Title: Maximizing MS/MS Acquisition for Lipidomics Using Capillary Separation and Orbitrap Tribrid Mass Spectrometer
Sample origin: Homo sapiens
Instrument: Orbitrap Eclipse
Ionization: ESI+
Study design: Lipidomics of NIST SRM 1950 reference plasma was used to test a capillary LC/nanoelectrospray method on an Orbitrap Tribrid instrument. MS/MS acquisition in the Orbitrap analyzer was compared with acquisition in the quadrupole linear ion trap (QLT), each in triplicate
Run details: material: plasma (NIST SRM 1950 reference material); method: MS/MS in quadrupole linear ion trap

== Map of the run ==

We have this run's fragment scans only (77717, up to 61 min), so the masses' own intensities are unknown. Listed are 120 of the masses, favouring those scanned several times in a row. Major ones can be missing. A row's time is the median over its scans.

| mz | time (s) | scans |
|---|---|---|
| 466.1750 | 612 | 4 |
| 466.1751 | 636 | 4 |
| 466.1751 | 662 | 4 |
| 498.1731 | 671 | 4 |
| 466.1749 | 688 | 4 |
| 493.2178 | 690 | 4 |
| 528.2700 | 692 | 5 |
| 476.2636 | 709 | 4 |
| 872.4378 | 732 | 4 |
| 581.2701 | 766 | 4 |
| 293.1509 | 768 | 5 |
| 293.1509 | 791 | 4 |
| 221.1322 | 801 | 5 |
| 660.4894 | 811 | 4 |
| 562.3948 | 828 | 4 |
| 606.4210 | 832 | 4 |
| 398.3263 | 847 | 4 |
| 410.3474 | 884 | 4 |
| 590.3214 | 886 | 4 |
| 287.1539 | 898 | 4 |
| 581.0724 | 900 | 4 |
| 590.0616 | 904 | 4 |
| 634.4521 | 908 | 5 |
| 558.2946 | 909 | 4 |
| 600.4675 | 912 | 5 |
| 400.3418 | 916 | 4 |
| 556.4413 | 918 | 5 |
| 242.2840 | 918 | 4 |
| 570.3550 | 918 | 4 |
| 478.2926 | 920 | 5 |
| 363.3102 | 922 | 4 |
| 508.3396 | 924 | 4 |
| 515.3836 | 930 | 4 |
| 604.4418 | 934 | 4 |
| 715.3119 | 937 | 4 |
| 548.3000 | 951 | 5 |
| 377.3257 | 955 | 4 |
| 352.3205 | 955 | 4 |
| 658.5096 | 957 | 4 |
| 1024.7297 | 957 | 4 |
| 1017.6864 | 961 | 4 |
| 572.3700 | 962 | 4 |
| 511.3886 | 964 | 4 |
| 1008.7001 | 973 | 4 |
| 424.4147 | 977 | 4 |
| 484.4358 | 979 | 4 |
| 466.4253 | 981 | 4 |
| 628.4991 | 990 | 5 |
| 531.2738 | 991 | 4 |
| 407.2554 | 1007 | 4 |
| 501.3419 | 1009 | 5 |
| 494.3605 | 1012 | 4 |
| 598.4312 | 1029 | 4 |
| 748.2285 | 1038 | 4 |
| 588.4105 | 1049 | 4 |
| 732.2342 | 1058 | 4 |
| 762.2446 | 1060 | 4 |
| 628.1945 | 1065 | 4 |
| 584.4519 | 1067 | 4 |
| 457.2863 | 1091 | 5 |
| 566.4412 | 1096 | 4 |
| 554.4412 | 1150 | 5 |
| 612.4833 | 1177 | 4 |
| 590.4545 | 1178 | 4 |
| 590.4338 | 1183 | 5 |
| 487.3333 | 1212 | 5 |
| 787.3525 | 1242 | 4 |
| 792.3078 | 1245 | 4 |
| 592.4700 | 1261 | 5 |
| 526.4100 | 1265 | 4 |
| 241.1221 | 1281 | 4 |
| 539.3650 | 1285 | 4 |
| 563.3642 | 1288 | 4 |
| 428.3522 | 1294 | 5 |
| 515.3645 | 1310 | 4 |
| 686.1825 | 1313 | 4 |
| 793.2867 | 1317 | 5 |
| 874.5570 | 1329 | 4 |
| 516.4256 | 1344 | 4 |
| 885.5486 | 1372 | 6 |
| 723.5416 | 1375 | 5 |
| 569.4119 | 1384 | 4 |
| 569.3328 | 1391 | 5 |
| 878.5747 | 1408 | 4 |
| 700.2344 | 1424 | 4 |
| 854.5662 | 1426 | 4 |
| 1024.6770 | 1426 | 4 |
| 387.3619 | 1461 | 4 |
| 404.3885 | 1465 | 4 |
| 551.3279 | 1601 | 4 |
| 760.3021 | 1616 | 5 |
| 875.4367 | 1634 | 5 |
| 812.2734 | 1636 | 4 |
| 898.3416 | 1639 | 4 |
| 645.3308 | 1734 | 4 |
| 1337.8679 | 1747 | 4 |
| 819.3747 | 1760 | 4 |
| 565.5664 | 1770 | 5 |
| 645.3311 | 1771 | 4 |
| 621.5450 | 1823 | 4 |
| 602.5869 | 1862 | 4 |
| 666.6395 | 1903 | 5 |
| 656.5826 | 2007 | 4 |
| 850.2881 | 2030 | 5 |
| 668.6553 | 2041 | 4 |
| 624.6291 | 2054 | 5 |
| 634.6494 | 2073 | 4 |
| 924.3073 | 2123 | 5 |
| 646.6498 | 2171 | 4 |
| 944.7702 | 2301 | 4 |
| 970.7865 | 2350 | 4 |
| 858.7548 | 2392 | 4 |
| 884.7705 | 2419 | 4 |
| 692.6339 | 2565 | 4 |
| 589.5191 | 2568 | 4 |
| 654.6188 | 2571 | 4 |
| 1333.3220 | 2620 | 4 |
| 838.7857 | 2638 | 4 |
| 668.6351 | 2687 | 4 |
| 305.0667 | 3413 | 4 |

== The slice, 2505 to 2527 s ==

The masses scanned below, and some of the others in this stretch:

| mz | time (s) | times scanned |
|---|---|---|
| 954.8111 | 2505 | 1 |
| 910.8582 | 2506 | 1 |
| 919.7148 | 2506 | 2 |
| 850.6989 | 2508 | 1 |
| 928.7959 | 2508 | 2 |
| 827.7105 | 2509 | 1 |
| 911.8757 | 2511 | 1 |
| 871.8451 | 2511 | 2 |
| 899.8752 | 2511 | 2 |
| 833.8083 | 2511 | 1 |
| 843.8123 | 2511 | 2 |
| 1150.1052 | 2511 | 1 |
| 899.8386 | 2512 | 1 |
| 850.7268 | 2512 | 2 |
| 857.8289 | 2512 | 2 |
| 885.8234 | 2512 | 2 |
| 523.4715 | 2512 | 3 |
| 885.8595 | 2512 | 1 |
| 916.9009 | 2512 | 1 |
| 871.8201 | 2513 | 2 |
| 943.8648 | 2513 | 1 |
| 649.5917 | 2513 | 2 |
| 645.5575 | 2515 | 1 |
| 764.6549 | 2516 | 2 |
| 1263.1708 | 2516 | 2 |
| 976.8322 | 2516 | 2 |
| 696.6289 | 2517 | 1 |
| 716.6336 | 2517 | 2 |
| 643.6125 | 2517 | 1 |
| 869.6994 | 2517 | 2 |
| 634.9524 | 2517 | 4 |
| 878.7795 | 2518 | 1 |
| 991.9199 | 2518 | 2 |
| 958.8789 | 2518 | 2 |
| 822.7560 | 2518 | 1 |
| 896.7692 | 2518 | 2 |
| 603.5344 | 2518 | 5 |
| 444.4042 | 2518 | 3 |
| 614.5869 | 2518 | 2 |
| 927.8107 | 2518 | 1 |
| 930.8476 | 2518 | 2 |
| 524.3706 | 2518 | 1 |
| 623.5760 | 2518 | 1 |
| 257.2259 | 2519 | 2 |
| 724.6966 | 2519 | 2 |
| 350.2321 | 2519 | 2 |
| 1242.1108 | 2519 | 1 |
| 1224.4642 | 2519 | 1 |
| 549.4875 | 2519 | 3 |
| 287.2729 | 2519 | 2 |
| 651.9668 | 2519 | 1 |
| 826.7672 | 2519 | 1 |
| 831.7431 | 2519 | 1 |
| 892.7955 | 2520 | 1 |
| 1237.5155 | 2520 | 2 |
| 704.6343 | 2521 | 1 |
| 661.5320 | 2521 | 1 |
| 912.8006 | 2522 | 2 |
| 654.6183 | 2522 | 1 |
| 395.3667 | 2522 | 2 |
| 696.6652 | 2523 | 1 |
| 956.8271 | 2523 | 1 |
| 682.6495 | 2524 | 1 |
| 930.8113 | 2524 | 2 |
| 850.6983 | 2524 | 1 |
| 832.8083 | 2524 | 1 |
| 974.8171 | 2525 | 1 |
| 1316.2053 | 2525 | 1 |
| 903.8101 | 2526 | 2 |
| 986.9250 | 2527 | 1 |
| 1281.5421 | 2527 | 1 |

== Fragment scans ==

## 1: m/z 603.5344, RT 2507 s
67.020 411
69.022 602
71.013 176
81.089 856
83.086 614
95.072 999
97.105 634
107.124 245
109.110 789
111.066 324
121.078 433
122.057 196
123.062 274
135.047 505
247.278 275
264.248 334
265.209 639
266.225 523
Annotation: Tentative composition C39H71O4+. Much of the strong signal is not assigned to this ion.

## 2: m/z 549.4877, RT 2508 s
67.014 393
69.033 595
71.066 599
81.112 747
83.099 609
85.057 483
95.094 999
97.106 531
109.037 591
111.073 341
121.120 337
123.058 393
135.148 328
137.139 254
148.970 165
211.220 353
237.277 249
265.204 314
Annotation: Ion formula C35H65O4+; adduct and structure open. A better scan would help confirm this.

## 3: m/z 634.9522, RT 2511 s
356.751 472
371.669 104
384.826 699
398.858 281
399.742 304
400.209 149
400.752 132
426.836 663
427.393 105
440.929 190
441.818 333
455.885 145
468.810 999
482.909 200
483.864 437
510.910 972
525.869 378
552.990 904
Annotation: Likely inorganic or metal-containing ion. Confidence 0.65.

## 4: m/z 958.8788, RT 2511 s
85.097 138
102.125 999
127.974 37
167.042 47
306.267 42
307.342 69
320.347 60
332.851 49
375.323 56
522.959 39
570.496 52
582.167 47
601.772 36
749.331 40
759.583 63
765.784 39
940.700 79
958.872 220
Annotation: Tentative composition C61H116NO6+. Much of the strong signal is not assigned to this ion.

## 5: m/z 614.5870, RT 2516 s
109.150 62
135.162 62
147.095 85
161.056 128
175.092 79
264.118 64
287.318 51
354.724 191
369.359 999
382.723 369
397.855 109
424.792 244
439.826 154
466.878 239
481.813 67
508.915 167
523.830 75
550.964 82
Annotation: Tentative composition C41H76NO2+. Much of the strong signal is not assigned to this ion.

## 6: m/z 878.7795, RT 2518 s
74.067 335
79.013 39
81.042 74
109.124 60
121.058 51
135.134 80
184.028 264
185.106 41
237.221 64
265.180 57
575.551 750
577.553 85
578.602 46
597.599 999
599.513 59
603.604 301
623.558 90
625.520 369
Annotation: Tentative composition C54H104NO7+. Another ion of the same compound would help confirm this.

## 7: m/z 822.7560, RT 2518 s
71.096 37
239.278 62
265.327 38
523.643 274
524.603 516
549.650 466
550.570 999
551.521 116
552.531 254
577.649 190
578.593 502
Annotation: Tentative composition C51H100NO6+. A better scan would help confirm this.

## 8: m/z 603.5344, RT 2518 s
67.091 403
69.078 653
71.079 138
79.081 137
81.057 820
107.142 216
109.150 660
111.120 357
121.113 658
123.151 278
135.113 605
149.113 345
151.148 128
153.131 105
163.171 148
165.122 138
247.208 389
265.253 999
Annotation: Tentative composition C39H71O4+.

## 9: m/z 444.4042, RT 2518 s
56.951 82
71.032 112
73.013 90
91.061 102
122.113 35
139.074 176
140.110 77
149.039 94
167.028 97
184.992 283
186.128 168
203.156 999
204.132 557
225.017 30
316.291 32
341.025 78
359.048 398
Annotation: Tentative composition C26H54NO4+. Much of the strong signal is not assigned to this ion.

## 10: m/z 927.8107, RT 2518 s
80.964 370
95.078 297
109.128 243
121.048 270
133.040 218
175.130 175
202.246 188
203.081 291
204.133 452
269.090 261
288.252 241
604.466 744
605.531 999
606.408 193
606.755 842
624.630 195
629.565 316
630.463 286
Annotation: Tentative composition C58H107N2O6+. Another ion of the same compound would help confirm this.

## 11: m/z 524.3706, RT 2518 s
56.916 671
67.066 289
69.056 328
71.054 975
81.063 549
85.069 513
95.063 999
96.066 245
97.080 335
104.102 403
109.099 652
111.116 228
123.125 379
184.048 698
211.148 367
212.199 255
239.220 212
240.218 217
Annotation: Tentative composition C26H55NO7P+.

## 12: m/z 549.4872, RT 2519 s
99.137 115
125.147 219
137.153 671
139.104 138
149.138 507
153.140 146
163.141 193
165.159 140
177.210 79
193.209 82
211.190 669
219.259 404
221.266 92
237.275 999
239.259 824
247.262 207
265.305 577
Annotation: Tentative composition C35H65O4+. A better scan would help confirm this.

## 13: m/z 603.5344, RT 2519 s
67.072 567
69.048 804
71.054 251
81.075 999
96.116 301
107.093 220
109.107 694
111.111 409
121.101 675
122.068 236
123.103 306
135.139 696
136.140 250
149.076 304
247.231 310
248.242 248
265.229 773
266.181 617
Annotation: Tentative composition C39H71O4+. Much of the strong signal is not assigned to this ion.

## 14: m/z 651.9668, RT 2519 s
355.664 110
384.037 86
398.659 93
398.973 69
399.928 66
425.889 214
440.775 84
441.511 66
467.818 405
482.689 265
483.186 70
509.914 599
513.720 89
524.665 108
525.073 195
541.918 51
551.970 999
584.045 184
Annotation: Likely inorganic or metal-containing ion. Confidence 0.65.

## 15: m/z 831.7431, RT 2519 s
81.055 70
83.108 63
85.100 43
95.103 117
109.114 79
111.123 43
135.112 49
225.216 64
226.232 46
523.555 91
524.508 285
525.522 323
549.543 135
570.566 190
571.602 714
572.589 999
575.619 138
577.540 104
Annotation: Tentative composition C53H99O6+.

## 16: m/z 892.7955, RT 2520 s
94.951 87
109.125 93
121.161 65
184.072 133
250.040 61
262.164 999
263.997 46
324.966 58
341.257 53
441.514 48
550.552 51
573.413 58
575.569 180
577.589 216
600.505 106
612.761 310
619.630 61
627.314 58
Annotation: A weak lead: HexCer 49:1;O2, C55H107NO8, [M+H-H2O]+. Confidence 0.50.
Fragment ions:
  577.589 C39H77O2+
  262.164 C12H24NO5+

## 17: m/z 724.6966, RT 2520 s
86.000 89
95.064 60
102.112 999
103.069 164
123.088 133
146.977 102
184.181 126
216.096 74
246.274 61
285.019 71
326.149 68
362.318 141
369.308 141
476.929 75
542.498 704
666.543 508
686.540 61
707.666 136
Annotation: Tentative composition C49H90NO2+. Much of the strong signal is not assigned to this ion.

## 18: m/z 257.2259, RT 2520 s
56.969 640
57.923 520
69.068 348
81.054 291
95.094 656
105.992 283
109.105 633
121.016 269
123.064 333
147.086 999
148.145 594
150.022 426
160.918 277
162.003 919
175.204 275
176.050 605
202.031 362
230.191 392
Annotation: Tentative composition C19H29+. A better scan would help confirm this. Much of the strong signal is not assigned to this ion.

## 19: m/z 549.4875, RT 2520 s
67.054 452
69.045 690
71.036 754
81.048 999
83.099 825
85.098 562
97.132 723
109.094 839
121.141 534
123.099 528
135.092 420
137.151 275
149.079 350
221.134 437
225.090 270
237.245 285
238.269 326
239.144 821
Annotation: Ion formula C35H65O4+; adduct and structure open. A better scan would help confirm this. Much of the strong signal is not assigned to this ion.

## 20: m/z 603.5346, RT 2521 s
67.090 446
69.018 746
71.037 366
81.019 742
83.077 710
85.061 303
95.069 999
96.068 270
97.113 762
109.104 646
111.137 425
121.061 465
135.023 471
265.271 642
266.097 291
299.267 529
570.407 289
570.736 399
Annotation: Tentative composition C39H71O4+. A better scan would help confirm this. Much of the strong signal is not assigned to this ion.

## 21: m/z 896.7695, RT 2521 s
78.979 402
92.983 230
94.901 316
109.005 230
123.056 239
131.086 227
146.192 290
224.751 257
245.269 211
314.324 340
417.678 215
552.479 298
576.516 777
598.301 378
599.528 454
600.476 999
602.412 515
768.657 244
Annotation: Ion formula C57H102NO6+; adduct and structure open. Much of the strong signal is not assigned to this ion.

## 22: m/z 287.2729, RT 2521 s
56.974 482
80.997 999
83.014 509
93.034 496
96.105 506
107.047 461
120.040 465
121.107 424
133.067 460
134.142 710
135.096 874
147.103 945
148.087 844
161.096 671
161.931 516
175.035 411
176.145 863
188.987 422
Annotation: Ion formula C21H35+; adduct and structure open. A better scan would help confirm this. Much of the strong signal is not assigned to this ion.

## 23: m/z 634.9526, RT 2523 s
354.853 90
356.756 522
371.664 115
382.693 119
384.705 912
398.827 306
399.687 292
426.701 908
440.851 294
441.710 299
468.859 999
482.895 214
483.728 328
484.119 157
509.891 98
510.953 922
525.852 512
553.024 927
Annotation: Likely inorganic or metal-containing ion. Confidence 0.65.

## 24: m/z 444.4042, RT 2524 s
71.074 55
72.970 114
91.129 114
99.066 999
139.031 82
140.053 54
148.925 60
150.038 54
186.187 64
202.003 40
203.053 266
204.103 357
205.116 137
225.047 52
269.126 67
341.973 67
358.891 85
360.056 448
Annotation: Ion formula C26H54NO4+; adduct and structure open. A better scan would help confirm this.

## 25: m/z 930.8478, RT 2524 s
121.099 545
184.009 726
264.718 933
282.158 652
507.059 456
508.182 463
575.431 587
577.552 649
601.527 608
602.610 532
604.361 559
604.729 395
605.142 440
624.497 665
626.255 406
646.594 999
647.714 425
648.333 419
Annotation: Ion formula C59H112NO6+; adduct and structure open.

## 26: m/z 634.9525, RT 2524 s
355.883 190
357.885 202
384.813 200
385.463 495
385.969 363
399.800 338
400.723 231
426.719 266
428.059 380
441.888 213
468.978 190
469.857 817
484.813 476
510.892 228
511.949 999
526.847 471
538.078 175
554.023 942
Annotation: Likely inorganic or metal-containing ion. Confidence 0.65.

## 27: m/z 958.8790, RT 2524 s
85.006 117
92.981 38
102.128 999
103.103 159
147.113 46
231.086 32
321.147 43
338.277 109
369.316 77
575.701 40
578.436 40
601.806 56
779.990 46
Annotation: Tentative composition C61H116NO6+. Confidence 0.88. Class: Glycerolipids.

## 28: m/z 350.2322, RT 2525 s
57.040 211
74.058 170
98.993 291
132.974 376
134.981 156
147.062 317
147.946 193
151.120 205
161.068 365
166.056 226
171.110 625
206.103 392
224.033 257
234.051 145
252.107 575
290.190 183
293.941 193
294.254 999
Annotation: Tentative composition C20H32NO4+. Much of the strong signal is not assigned to this ion.

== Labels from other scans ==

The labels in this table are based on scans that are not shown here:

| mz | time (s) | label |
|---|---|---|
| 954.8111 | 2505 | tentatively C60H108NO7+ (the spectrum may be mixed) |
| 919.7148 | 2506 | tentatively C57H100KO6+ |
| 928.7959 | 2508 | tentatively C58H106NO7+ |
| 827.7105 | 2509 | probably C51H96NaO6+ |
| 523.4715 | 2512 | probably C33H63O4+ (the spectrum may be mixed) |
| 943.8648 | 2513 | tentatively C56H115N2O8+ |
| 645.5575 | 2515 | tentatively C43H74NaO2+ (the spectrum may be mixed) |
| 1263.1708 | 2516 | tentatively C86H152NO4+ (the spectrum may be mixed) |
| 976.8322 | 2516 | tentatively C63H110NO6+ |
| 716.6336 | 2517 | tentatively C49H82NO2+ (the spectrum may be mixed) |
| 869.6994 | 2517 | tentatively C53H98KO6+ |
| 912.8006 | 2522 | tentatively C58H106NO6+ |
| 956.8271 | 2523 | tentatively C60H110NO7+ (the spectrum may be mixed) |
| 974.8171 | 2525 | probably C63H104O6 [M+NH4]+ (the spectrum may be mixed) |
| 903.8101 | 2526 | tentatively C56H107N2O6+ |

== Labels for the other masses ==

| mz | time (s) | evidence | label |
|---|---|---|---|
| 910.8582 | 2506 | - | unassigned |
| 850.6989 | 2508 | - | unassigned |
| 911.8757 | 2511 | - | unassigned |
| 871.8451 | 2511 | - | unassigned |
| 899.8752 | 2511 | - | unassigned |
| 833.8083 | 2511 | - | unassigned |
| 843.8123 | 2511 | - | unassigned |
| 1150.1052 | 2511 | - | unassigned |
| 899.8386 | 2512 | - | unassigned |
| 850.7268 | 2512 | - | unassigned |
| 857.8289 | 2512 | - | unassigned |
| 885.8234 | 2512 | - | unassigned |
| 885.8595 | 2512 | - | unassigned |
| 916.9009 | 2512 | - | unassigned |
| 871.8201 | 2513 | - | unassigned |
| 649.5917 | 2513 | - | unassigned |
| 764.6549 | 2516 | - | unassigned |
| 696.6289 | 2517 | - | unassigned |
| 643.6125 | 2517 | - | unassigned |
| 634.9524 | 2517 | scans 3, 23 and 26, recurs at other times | probably an inorganic or metal-containing ion (perhaps background, or a peak's tail) |
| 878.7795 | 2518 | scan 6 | tentatively C54H104NO7+ |
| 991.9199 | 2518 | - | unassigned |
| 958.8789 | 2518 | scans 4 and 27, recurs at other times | tentatively C61H116NO6+ (the spectrum may be mixed) (perhaps background, or a peak's tail) |
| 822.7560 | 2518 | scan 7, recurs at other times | tentatively C51H100NO6+ (perhaps background, or a peak's tail) |
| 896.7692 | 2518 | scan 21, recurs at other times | probably C57H102NO6+ (the spectrum may be mixed) (perhaps background, or a peak's tail) |
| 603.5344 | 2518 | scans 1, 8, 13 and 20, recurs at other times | tentatively C39H71O4+ (the spectrum may be mixed) (perhaps background, or a peak's tail) |
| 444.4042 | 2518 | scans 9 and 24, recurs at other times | tentatively C26H54NO4+ (the spectrum may be mixed) (perhaps background, or a peak's tail) |
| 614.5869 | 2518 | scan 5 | tentatively C41H76NO2+ (the spectrum may be mixed) |
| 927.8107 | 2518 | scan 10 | tentatively C58H107N2O6+ |
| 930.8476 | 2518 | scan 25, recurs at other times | probably C59H112NO6+ (perhaps background, or a peak's tail) |
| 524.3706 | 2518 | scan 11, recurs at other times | tentatively C26H55NO7P+ (perhaps background, or a peak's tail) |
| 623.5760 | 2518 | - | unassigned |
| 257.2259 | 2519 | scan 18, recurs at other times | tentatively C19H29+ (the spectrum may be mixed) (perhaps background, or a peak's tail) |
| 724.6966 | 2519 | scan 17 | tentatively C49H90NO2+ (the spectrum may be mixed) |
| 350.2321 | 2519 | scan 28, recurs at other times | tentatively C20H32NO4+ (the spectrum may be mixed) (perhaps background, or a peak's tail) |
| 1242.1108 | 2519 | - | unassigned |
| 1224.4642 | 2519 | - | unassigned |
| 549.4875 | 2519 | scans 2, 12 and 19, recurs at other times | probably C35H65O4+ (perhaps background, or a peak's tail) |
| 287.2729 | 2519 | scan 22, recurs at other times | probably C21H35+ (the spectrum may be mixed) (perhaps background, or a peak's tail) |
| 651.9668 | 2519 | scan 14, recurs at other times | probably an inorganic or metal-containing ion (perhaps background, or a peak's tail) |
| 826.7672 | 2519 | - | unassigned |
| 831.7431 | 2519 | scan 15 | tentatively C53H99O6+ |
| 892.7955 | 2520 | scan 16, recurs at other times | tentatively HexCer 49:1;O2, C55H107NO8 [M+H-H2O]+ (perhaps background, or a peak's tail) |
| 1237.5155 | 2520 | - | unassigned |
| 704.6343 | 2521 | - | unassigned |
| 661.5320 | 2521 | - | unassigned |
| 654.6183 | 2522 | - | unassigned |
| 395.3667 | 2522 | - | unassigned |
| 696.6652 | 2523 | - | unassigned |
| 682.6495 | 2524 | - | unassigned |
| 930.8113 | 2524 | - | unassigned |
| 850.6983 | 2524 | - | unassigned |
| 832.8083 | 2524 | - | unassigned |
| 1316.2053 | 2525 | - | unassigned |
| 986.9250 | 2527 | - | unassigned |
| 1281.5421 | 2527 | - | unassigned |